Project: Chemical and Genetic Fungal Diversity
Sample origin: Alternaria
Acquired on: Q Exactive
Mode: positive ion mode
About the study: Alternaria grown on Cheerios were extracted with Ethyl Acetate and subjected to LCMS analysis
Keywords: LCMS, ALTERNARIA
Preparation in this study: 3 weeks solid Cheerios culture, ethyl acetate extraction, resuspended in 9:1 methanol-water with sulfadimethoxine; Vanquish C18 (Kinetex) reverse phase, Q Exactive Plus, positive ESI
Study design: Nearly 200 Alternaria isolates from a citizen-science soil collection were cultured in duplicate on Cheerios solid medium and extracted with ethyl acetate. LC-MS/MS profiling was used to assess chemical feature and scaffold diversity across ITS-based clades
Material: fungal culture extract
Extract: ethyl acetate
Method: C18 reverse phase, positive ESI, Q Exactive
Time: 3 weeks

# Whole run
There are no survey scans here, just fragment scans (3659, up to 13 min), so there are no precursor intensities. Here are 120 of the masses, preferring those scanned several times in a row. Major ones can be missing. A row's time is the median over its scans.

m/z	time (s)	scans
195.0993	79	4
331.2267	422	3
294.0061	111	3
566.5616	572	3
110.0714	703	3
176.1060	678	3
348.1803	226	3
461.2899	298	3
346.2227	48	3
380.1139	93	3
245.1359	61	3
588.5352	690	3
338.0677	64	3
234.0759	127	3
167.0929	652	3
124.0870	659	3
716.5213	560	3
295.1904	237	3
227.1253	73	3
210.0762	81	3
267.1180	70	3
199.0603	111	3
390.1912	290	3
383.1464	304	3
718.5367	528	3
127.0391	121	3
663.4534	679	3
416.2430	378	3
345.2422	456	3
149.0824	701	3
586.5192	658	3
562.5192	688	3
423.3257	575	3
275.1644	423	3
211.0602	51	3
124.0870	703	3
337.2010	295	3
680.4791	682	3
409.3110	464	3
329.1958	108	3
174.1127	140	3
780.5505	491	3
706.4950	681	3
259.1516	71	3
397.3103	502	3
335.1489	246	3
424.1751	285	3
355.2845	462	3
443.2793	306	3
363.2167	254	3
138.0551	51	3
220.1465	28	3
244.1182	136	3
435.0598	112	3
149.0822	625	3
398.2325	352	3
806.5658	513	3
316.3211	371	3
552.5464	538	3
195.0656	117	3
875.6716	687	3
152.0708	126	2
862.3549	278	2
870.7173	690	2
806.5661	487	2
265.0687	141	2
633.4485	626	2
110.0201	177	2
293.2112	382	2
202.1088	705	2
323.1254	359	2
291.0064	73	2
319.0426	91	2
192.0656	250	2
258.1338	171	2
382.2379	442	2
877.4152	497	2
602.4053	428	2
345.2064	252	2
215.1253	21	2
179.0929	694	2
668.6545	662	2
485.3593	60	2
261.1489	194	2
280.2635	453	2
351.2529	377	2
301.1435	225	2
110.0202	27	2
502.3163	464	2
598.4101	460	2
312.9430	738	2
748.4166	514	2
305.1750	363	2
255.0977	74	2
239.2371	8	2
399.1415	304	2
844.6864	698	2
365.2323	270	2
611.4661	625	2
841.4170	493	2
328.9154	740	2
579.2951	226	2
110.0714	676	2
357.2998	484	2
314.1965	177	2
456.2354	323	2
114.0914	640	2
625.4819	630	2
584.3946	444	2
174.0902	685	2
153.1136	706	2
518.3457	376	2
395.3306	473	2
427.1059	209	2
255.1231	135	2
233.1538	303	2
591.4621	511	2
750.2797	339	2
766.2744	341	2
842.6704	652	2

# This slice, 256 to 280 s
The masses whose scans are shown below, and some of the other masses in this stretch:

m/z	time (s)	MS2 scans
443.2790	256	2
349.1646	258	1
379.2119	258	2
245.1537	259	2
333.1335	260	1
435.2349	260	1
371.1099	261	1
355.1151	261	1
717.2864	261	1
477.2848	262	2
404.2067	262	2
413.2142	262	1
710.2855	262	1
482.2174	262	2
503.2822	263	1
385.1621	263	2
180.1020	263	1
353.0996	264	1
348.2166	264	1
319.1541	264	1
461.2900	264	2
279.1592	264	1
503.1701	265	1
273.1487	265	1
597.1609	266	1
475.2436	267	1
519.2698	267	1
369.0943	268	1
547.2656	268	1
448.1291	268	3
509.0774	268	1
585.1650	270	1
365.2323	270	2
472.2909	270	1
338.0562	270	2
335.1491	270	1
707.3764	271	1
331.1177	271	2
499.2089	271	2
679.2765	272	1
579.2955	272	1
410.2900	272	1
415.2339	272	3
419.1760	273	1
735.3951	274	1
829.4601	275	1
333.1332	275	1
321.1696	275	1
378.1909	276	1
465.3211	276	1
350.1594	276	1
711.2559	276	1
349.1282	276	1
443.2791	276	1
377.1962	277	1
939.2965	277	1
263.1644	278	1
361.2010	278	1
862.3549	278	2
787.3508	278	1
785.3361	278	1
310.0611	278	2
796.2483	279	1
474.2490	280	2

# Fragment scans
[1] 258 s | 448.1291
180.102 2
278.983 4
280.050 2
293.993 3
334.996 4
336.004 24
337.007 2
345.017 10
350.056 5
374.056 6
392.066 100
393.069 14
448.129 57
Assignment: Reads as metal adduct ion.

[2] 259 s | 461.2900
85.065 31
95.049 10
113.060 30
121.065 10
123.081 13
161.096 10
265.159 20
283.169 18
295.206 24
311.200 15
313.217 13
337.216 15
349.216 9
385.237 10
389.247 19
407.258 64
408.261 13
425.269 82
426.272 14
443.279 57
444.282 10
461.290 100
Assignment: Composition C27H41O6+; not identified further.
Peak formulas, by exact mass:
461.290: C27H41O6+ (precursor)
443.279: C27H39O5+ (loss of H2O)
425.269: C27H37O4+ (loss of 2 H2O)
407.258: C27H35O3+ (loss of 3 H2O)
389.247: C27H33O2+
385.237: C24H33O4+ (loss of C3H8O2)
349.216: C24H29O2+
313.217: C21H29O2+
311.200: C21H27O2+
295.206: C21H27O+
283.169: C19H23O2+
161.096: C11H13O+
123.081: C8H11O+
121.065: C8H9O+
113.060: C6H9O2+
95.049: C6H7O+
85.065: C5H9O+

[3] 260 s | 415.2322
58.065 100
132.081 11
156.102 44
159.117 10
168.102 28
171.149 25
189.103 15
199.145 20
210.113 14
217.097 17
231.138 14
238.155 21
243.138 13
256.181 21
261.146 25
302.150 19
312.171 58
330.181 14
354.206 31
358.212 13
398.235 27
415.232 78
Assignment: Likely Tentoxin, CC(C)CC1NC(=O)C(C)N(C)C(=O)CNC(=O)C(=Cc2ccccc2)N(C)C1=O or a close isomer (C22H30N4O4, [M+H]+).
Peak formulas, by exact mass:
415.232: C22H31N4O4+ (precursor)
358.212: C20H28N3O3+ (loss of C2H3NO)
330.181: C18H24N3O3+ (loss of C4H7NO)
312.171: C18H22N3O2+
302.150: C16H20N3O3+
261.146: C14H19N3O2+•
256.181: C16H22N3+
243.138: C16H19O2+
238.155: C12H20N3O2+
231.138: C15H19O2+
217.097: C12H13N2O2+
210.113: C11H16NO3+
199.145: C10H19N2O2+
189.103: C11H13N2O+
171.149: C9H19N2O+
168.102: C9H14NO2+
159.117: C12H15+
156.102: C8H14NO2+
132.081: C9H10N+
58.065: C3H8N+

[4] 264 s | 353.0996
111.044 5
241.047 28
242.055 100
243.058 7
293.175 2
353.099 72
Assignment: Ion C18H18NaO6+, likely [M+Na]+ of C18H18O6; structure open.
Peak formulas, by exact mass:
353.099: C18H18NaO6+ (precursor)
242.055: C12H11NaO4+•
241.047: C12H10NaO4+
111.044: C6H7O2+

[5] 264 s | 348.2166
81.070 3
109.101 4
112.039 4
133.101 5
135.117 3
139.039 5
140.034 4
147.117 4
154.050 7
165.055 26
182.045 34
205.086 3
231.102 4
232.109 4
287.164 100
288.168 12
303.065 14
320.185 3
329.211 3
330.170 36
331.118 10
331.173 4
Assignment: Small ions: 154.050 C7H8NO3+, 133.101 C10H13+.

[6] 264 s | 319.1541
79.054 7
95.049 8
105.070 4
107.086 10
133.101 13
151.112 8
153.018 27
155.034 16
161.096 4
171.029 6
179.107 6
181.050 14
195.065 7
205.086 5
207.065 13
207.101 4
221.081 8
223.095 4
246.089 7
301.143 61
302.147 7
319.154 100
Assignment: Composition C18H23O5+; not identified further.
Peak formulas, by exact mass:
319.154: C18H23O5+ (precursor)
301.143: C18H21O4+ (loss of H2O)
246.089: C14H14O4+•
221.081: C12H13O4+ (loss of C6H10O)
207.101: C12H15O3+
207.065: C11H11O4+
205.086: C12H13O3+
195.065: C10H11O4+
181.050: C9H9O4+
179.107: C11H15O2+
171.029: C7H7O5+
161.096: C11H13O+
155.034: C7H7O4+
153.018: C7H5O4+
151.112: C10H15O+
133.101: C10H13+
107.086: C8H11+
105.070: C8H9+
95.049: C6H7O+
79.054: C6H7+

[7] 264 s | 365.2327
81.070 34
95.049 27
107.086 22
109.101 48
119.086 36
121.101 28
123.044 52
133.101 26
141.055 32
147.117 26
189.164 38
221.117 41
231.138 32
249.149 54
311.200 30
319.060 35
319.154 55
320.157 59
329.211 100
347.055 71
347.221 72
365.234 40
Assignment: Ion C21H33O5+, likely [M+H]+ of C21H32O5; structure open.
Peak formulas, by exact mass:
365.234: C21H33O5+ (precursor)
347.221: C21H31O4+ (loss of H2O)
329.211: C21H29O3+ (loss of 2 H2O)
311.200: C21H27O2+ (loss of 3 H2O)
249.149: C15H21O3+
231.138: C15H19O2+
221.117: C13H17O3+
189.164: C14H21+
147.117: C11H15+
141.055: C7H9O3+
133.101: C10H13+
123.044: C7H7O2+
121.101: C9H13+
119.086: C9H11+
109.101: C8H13+
107.086: C8H11+
95.049: C6H7O+
81.070: C6H9+

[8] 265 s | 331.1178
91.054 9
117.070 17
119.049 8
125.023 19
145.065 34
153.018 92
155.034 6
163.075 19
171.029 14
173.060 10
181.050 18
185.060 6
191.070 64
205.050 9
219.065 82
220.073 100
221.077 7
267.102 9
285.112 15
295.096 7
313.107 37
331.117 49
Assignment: Ion C18H19O6+, likely [M+H]+ of C18H18O6; structure open.
Peak formulas, by exact mass:
331.117: C18H19O6+ (precursor)
313.107: C18H17O5+ (loss of H2O)
295.096: C18H15O4+ (loss of 2 H2O)
285.112: C17H17O4+ (loss of CH2O2)
267.102: C17H15O3+ (loss of CH2O2 + H2O)
220.073: C12H12O4+•
219.065: C12H11O4+
205.050: C11H9O4+
191.070: C11H11O3+
185.060: C12H9O2+
181.050: C9H9O4+
173.060: C11H9O2+
171.029: C7H7O5+
163.075: C10H11O2+
155.034: C7H7O4+
153.018: C7H5O4+
145.065: C10H9O+
125.023: C6H5O3+
119.049: C8H7O+
117.070: C9H9+
91.054: C7H7+

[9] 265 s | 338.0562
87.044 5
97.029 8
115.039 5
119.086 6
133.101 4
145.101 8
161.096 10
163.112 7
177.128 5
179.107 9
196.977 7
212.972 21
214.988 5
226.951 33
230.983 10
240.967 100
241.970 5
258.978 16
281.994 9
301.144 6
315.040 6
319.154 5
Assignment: Reads as inorganic or metal-containing ion. A better scan would help confirm this.

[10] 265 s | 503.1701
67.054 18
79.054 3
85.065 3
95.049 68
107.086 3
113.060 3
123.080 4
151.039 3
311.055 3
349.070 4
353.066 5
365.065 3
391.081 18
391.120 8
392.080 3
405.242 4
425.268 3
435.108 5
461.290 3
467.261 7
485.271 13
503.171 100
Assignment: Small ions: 123.080 C8H11O+, 107.086 C8H11+, 95.049 C6H7O+, 67.054 C5H7+. Ranked ion formulas (unconfirmed): C29H27O8+ 0.49.

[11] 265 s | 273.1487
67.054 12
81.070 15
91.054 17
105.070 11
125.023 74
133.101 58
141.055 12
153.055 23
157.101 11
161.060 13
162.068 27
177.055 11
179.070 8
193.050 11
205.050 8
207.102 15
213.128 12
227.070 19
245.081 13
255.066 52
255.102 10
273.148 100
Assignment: Composition C17H21O3+; not identified further.
Peak formulas, by exact mass:
273.148: C17H21O3+ (precursor)
213.128: C15H17O+ (loss of C2H4O2)
207.102: C12H15O3+ (loss of C5H6)
179.070: C10H11O3+ (loss of C7H10)
177.055: C10H9O3+ (loss of C7H12)
162.068: C10H10O2+•
161.060: C10H9O2+
157.101: C12H13+
153.055: C8H9O3+
141.055: C7H9O3+
133.101: C10H13+
125.023: C6H5O3+
105.070: C8H9+
91.054: C7H7+
81.070: C6H9+
67.054: C5H7+

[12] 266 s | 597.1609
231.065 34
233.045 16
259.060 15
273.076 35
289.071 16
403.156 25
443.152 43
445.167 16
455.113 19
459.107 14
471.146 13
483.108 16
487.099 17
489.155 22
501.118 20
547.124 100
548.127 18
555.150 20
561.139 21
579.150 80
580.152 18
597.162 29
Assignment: Ion C30H29O13+, likely [M+H]+ of C30H28O13; structure open.
Peak formulas, by exact mass:
597.162: C30H29O13+ (precursor)
579.150: C30H27O12+ (loss of H2O)
561.139: C30H25O11+ (loss of 2 H2O)
555.150: C28H27O12+ (loss of C2H2O)
547.124: C29H23O11+
501.118: C28H21O9+
489.155: C28H25O8+
483.108: C28H19O8+
471.146: C28H23O7+
459.107: C26H19O8+
455.113: C27H19O7+
289.071: C15H13O6+
273.076: C15H13O5+
259.060: C14H11O5+
233.045: C12H9O5+
231.065: C13H11O4+

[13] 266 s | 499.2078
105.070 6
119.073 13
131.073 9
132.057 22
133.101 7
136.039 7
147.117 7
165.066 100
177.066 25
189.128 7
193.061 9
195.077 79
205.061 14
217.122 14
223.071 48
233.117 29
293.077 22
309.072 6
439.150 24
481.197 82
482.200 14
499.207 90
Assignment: Composition C26H31N2O8+; not identified further.
Peak formulas, by exact mass:
499.207: C26H31N2O8+ (precursor)
481.197: C26H29N2O7+ (loss of H2O)
439.150: C23H23N2O7+ (loss of C3H8O)
309.072: C13H13N2O7+
293.077: C13H13N2O6+
233.117: C14H17O3+
223.071: C10H11N2O4+
217.122: C14H17O2+
205.061: C10H9N2O3+
195.077: C9H11N2O3+
193.061: C9H9N2O3+
189.128: C13H17O+
177.066: C9H9N2O2+
165.066: C8H9N2O2+
147.117: C11H15+
136.039: C7H6NO2+
133.101: C10H13+
132.057: C9H8O+•
119.073: C8H9N+•
105.070: C8H9+

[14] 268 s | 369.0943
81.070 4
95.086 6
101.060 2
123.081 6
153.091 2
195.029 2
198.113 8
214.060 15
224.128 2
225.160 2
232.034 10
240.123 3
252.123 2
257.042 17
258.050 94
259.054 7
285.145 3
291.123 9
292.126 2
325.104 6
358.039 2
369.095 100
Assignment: Ion C18H18NaO7+, likely [M+Na]+ of C18H18O7; structure open.
Peak formulas, by exact mass:
369.095: C18H18NaO7+ (precursor)
325.104: C17H18NaO5+ (loss of CO2)
258.050: C12H11NaO5+•
257.042: C12H10NaO5+
232.034: C10H9NaO5+•
214.060: C11H11NaO3+•
123.081: C8H11O+
95.086: C7H11+
81.070: C6H9+

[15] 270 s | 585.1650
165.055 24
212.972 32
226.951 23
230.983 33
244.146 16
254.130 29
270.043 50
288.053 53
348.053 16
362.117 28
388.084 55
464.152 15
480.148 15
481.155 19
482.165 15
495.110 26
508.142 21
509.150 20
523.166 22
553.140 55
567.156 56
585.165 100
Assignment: Precursor loses H2O to 567.156, CH4O to 553.140.

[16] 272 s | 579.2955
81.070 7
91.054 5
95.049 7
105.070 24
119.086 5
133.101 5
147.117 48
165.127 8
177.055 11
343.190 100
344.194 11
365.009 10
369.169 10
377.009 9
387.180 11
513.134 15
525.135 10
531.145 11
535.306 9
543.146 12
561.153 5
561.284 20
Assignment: Tentative composition C34H43O8+.
Peak formulas, by exact mass:
561.284: C34H41O7+ (loss of H2O)
535.306: C33H43O6+ (loss of CO2)
387.180: C22H27O6+
369.169: C22H25O5+
343.190: C21H27O4+
177.055: C10H9O3+
165.127: C11H17O+
147.117: C11H15+
133.101: C10H13+
119.086: C9H11+
105.070: C8H9+
95.049: C6H7O+
91.054: C7H7+
81.070: C6H9+

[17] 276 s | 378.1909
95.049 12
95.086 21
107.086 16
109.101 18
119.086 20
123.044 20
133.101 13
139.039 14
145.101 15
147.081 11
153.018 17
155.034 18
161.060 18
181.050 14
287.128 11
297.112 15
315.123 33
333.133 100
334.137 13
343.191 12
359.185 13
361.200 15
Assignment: Ion C20H28NO6+, likely [M+NH4]+ of C20H24O6; structure open.
Possible structures for C20H24O6 [M+NH4]+ (probability):
Triptolide, CC(C)C12OC1C1OC13C1(C)CCC4=C(COC4=O)C1CC1OC13C2O 0.25
not listed 0.75
Peak formulas, by exact mass:
333.133: C18H21O6+ (loss of C2H7N)
315.123: C18H19O5+
297.112: C18H17O4+
287.128: C17H19O4+ (loss of C3H9NO2)
181.050: C9H9O4+
161.060: C10H9O2+
155.034: C7H7O4+
153.018: C7H5O4+
147.081: C10H11O+
145.101: C11H13+
139.039: C7H7O3+
133.101: C10H13+
123.044: C7H7O2+
119.086: C9H11+
109.101: C8H13+
107.086: C8H11+
95.086: C7H11+
95.049: C6H7O+

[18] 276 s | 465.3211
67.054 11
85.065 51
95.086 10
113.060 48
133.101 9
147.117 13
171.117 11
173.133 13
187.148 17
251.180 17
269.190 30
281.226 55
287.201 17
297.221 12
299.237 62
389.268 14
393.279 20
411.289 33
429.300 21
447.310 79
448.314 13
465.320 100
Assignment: Composition C27H45O6+; not identified further.
Peak formulas, by exact mass:
465.320: C27H45O6+ (precursor)
447.310: C27H43O5+ (loss of H2O)
429.300: C27H41O4+ (loss of 2 H2O)
411.289: C27H39O3+ (loss of 3 H2O)
393.279: C27H37O2+
389.268: C24H37O4+ (loss of C3H8O2)
299.237: C21H31O+
287.201: C19H27O2+
251.180: C19H23+
187.148: C14H19+
173.133: C13H17+
171.117: C13H15+
147.117: C11H15+
133.101: C10H13+
113.060: C6H9O2+
95.086: C7H11+
85.065: C5H9O+
67.054: C5H7+

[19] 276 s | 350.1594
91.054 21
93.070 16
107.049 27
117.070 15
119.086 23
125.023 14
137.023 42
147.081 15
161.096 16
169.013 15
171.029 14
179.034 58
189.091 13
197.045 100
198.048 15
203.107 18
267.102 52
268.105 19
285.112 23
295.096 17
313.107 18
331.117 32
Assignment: Tentative composition C18H24NO6+. A better scan would help confirm this.
Peak formulas, by exact mass:
285.112: C17H17O4+
267.102: C17H15O3+
203.107: C13H15O2+
197.045: C9H9O5+
189.091: C12H13O2+
179.034: C9H7O4+
171.029: C7H7O5+
169.013: C7H5O5+
161.096: C11H13O+
147.081: C10H11O+
137.023: C7H5O3+
125.023: C6H5O3+
119.086: C9H11+
117.070: C9H9+
107.049: C7H7O+
93.070: C7H9+
91.054: C7H7+

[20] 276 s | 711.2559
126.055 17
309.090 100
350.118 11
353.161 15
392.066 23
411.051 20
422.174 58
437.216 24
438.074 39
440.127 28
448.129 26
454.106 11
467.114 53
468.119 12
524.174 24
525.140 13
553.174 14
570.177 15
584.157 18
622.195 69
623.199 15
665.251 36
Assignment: C27H43N4O18+ fits the precursor's mass; [M+H]+ of C27H42N4O18. Structure not assigned.
Peak formulas, by exact mass:
665.251: C26H41N4O16+ (loss of CH2O2)
622.195: C23H34N4O16+•
584.157: C20H30N3O17+
570.177: C20H32N3O16+
553.174: C17H33N2O18+
525.140: C15H29N2O18+
467.114: C16H23N2O14+
454.106: C12H24NO17+
448.129: C14H26NO15+
440.127: C15H24N2O13+•
438.074: C14H18N2O14+•
437.216: C23H33O8+
411.051: C12H15N2O14+
353.161: C19H21N4O3+
350.118: C24H16NO2+
309.090: C5H17N4O11+
126.055: C6H8NO2+

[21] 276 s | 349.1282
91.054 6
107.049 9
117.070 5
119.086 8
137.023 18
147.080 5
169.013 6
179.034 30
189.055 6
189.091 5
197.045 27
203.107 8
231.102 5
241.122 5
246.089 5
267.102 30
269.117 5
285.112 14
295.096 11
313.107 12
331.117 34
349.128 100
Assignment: Composition C18H21O7+; not identified further.
Peak formulas, by exact mass:
349.128: C18H21O7+ (precursor)
331.117: C18H19O6+ (loss of H2O)
313.107: C18H17O5+ (loss of 2 H2O)
295.096: C18H15O4+ (loss of 3 H2O)
285.112: C17H17O4+ (loss of CH2O2 + H2O)
269.117: C17H17O3+ (loss of CH4O4)
267.102: C17H15O3+
246.089: C14H14O4+•
241.122: C16H17O2+
231.102: C14H15O3+
203.107: C13H15O2+
197.045: C9H9O5+
189.091: C12H13O2+
189.055: C11H9O3+
179.034: C9H7O4+
169.013: C7H5O5+
147.080: C10H11O+
137.023: C7H5O3+
119.086: C9H11+
117.070: C9H9+
107.049: C7H7O+
91.054: C7H7+

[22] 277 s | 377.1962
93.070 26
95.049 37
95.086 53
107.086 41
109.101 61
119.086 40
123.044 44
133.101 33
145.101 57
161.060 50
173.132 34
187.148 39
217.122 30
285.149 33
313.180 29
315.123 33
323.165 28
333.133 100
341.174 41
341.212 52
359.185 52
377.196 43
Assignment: Composition C21H29O6+; not identified further.
Peak formulas, by exact mass:
377.196: C21H29O6+ (precursor)
359.185: C21H27O5+ (loss of H2O)
341.174: C21H25O4+ (loss of 2 H2O)
333.133: C18H21O6+ (loss of C3H8)
323.165: C21H23O3+ (loss of 3 H2O)
315.123: C18H19O5+
313.180: C20H25O3+ (loss of CH2O2 + H2O)
285.149: C18H21O3+ (loss of C3H8O3)
217.122: C14H17O2+
187.148: C14H19+
173.132: C13H17+
161.060: C10H9O2+
145.101: C11H13+
133.101: C10H13+
123.044: C7H7O2+
119.086: C9H11+
109.101: C8H13+
107.086: C8H11+
95.086: C7H11+
95.049: C6H7O+
93.070: C7H9+

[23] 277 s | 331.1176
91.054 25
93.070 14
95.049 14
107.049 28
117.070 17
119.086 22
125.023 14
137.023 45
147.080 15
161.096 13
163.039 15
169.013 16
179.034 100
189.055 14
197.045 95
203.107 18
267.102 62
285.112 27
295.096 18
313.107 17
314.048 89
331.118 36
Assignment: Composition C18H19O6+; not identified further.
Peak formulas, by exact mass:
331.118: C18H19O6+ (precursor)
313.107: C18H17O5+ (loss of H2O)
295.096: C18H15O4+ (loss of 2 H2O)
285.112: C17H17O4+ (loss of CH2O2)
267.102: C17H15O3+ (loss of CH2O2 + H2O)
203.107: C13H15O2+
197.045: C9H9O5+
189.055: C11H9O3+
179.034: C9H7O4+
169.013: C7H5O5+
163.039: C9H7O3+
161.096: C11H13O+
147.080: C10H11O+
137.023: C7H5O3+
125.023: C6H5O3+
119.086: C9H11+
117.070: C9H9+
107.049: C7H7O+
95.049: C6H7O+
93.070: C7H9+
91.054: C7H7+

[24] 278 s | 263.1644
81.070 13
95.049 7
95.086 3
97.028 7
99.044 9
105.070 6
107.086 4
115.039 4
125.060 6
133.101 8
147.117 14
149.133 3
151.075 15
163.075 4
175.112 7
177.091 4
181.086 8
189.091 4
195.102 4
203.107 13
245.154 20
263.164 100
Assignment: Composition C16H23O3+; not identified further.
Peak formulas, by exact mass:
263.164: C16H23O3+ (precursor)
245.154: C16H21O2+ (loss of H2O)
203.107: C13H15O2+ (loss of C3H8O)
195.102: C11H15O3+ (loss of C5H8)
189.091: C12H13O2+ (loss of C4H10O)
181.086: C10H13O3+ (loss of C6H10)
177.091: C11H13O2+ (loss of C5H10O)
175.112: C12H15O+ (loss of C4H8O2)
163.075: C10H11O2+
151.075: C9H11O2+
149.133: C11H17+
147.117: C11H15+
133.101: C10H13+
125.060: C7H9O2+
115.039: C5H7O3+
107.086: C8H11+
105.070: C8H9+
99.044: C5H7O2+
97.028: C5H5O2+
95.086: C7H11+
95.049: C6H7O+
81.070: C6H9+

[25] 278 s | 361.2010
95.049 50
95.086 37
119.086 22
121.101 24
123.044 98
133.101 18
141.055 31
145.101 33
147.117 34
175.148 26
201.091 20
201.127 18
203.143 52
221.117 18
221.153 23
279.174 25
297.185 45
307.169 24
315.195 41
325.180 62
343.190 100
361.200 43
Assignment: Composition C21H29O5+; not identified further.
Peak formulas, by exact mass:
361.200: C21H29O5+ (precursor)
343.190: C21H27O4+ (loss of H2O)
325.180: C21H25O3+ (loss of 2 H2O)
315.195: C20H27O3+ (loss of CH2O2)
307.169: C21H23O2+ (loss of 3 H2O)
297.185: C20H25O2+ (loss of CH2O2 + H2O)
279.174: C20H23O+
221.153: C14H21O2+
221.117: C13H17O3+
203.143: C14H19O+
201.127: C14H17O+
201.091: C13H13O2+
175.148: C13H19+
147.117: C11H15+
145.101: C11H13+
141.055: C7H9O3+
133.101: C10H13+
123.044: C7H7O2+
121.101: C9H13+
119.086: C9H11+
95.086: C7H11+
95.049: C6H7O+

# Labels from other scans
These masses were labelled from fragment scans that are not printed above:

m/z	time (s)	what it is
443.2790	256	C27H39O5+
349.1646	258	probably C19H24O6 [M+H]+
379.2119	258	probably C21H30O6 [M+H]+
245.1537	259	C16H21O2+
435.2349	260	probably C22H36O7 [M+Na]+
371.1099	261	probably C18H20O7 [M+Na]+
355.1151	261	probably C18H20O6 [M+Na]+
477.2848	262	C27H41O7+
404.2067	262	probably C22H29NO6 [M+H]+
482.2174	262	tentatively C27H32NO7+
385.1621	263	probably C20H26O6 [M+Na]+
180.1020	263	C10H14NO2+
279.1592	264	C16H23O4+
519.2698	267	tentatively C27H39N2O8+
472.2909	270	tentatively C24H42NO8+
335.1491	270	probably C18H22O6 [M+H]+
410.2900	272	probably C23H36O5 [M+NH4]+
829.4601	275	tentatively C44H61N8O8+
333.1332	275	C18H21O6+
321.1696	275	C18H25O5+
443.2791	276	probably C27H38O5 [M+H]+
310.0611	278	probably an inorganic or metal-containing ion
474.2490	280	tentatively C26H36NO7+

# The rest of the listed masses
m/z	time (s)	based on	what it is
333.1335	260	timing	probably [M+H]+ of the molecule that gives 355.1151 (C18H20O6)
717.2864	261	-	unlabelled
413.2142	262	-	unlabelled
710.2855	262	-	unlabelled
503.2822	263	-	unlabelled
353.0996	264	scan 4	probably C18H18O6 [M+Na]+
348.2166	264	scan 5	unlabelled
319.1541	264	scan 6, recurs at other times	C18H23O5+ (perhaps background, or a peak's tail)
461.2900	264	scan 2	C27H41O6+
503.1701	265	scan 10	unlabelled
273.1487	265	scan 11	C17H21O3+
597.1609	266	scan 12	probably C30H28O13 [M+H]+
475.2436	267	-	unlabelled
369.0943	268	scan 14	probably C18H18O7 [M+Na]+
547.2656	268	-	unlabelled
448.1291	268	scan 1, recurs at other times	probably a metal adduct ion (perhaps background, or a peak's tail)
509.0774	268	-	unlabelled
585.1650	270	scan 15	unlabelled
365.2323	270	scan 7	probably C21H32O5 [M+H]+
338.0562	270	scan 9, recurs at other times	probably an inorganic or metal-containing ion (perhaps background, or a peak's tail)
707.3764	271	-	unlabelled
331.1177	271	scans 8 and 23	probably C18H18O6 [M+H]+
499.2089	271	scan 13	C26H31N2O8+
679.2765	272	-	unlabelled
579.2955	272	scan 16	tentatively C34H43O8+
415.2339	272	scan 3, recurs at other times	likely Tentoxin or an isomer, C22H30N4O4 [M+H]+ (perhaps background, or a peak's tail)
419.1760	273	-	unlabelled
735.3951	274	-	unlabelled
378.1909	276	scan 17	probably C20H24O6 [M+NH4]+
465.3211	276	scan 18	C27H45O6+
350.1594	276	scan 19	tentatively C18H24NO6+
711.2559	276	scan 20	probably C27H42N4O18 [M+H]+
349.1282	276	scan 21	C18H21O7+
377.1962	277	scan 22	C21H29O6+
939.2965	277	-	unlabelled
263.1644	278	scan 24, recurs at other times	C16H23O3+ (perhaps background, or a peak's tail)
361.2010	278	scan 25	C21H29O5+
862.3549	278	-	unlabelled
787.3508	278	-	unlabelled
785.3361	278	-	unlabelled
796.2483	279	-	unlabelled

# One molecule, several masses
- At 261 s, 2 masses probably come from one molecule, C18H20O6: 355.1151 [M+Na]+ and 333.1335 [M+H]+.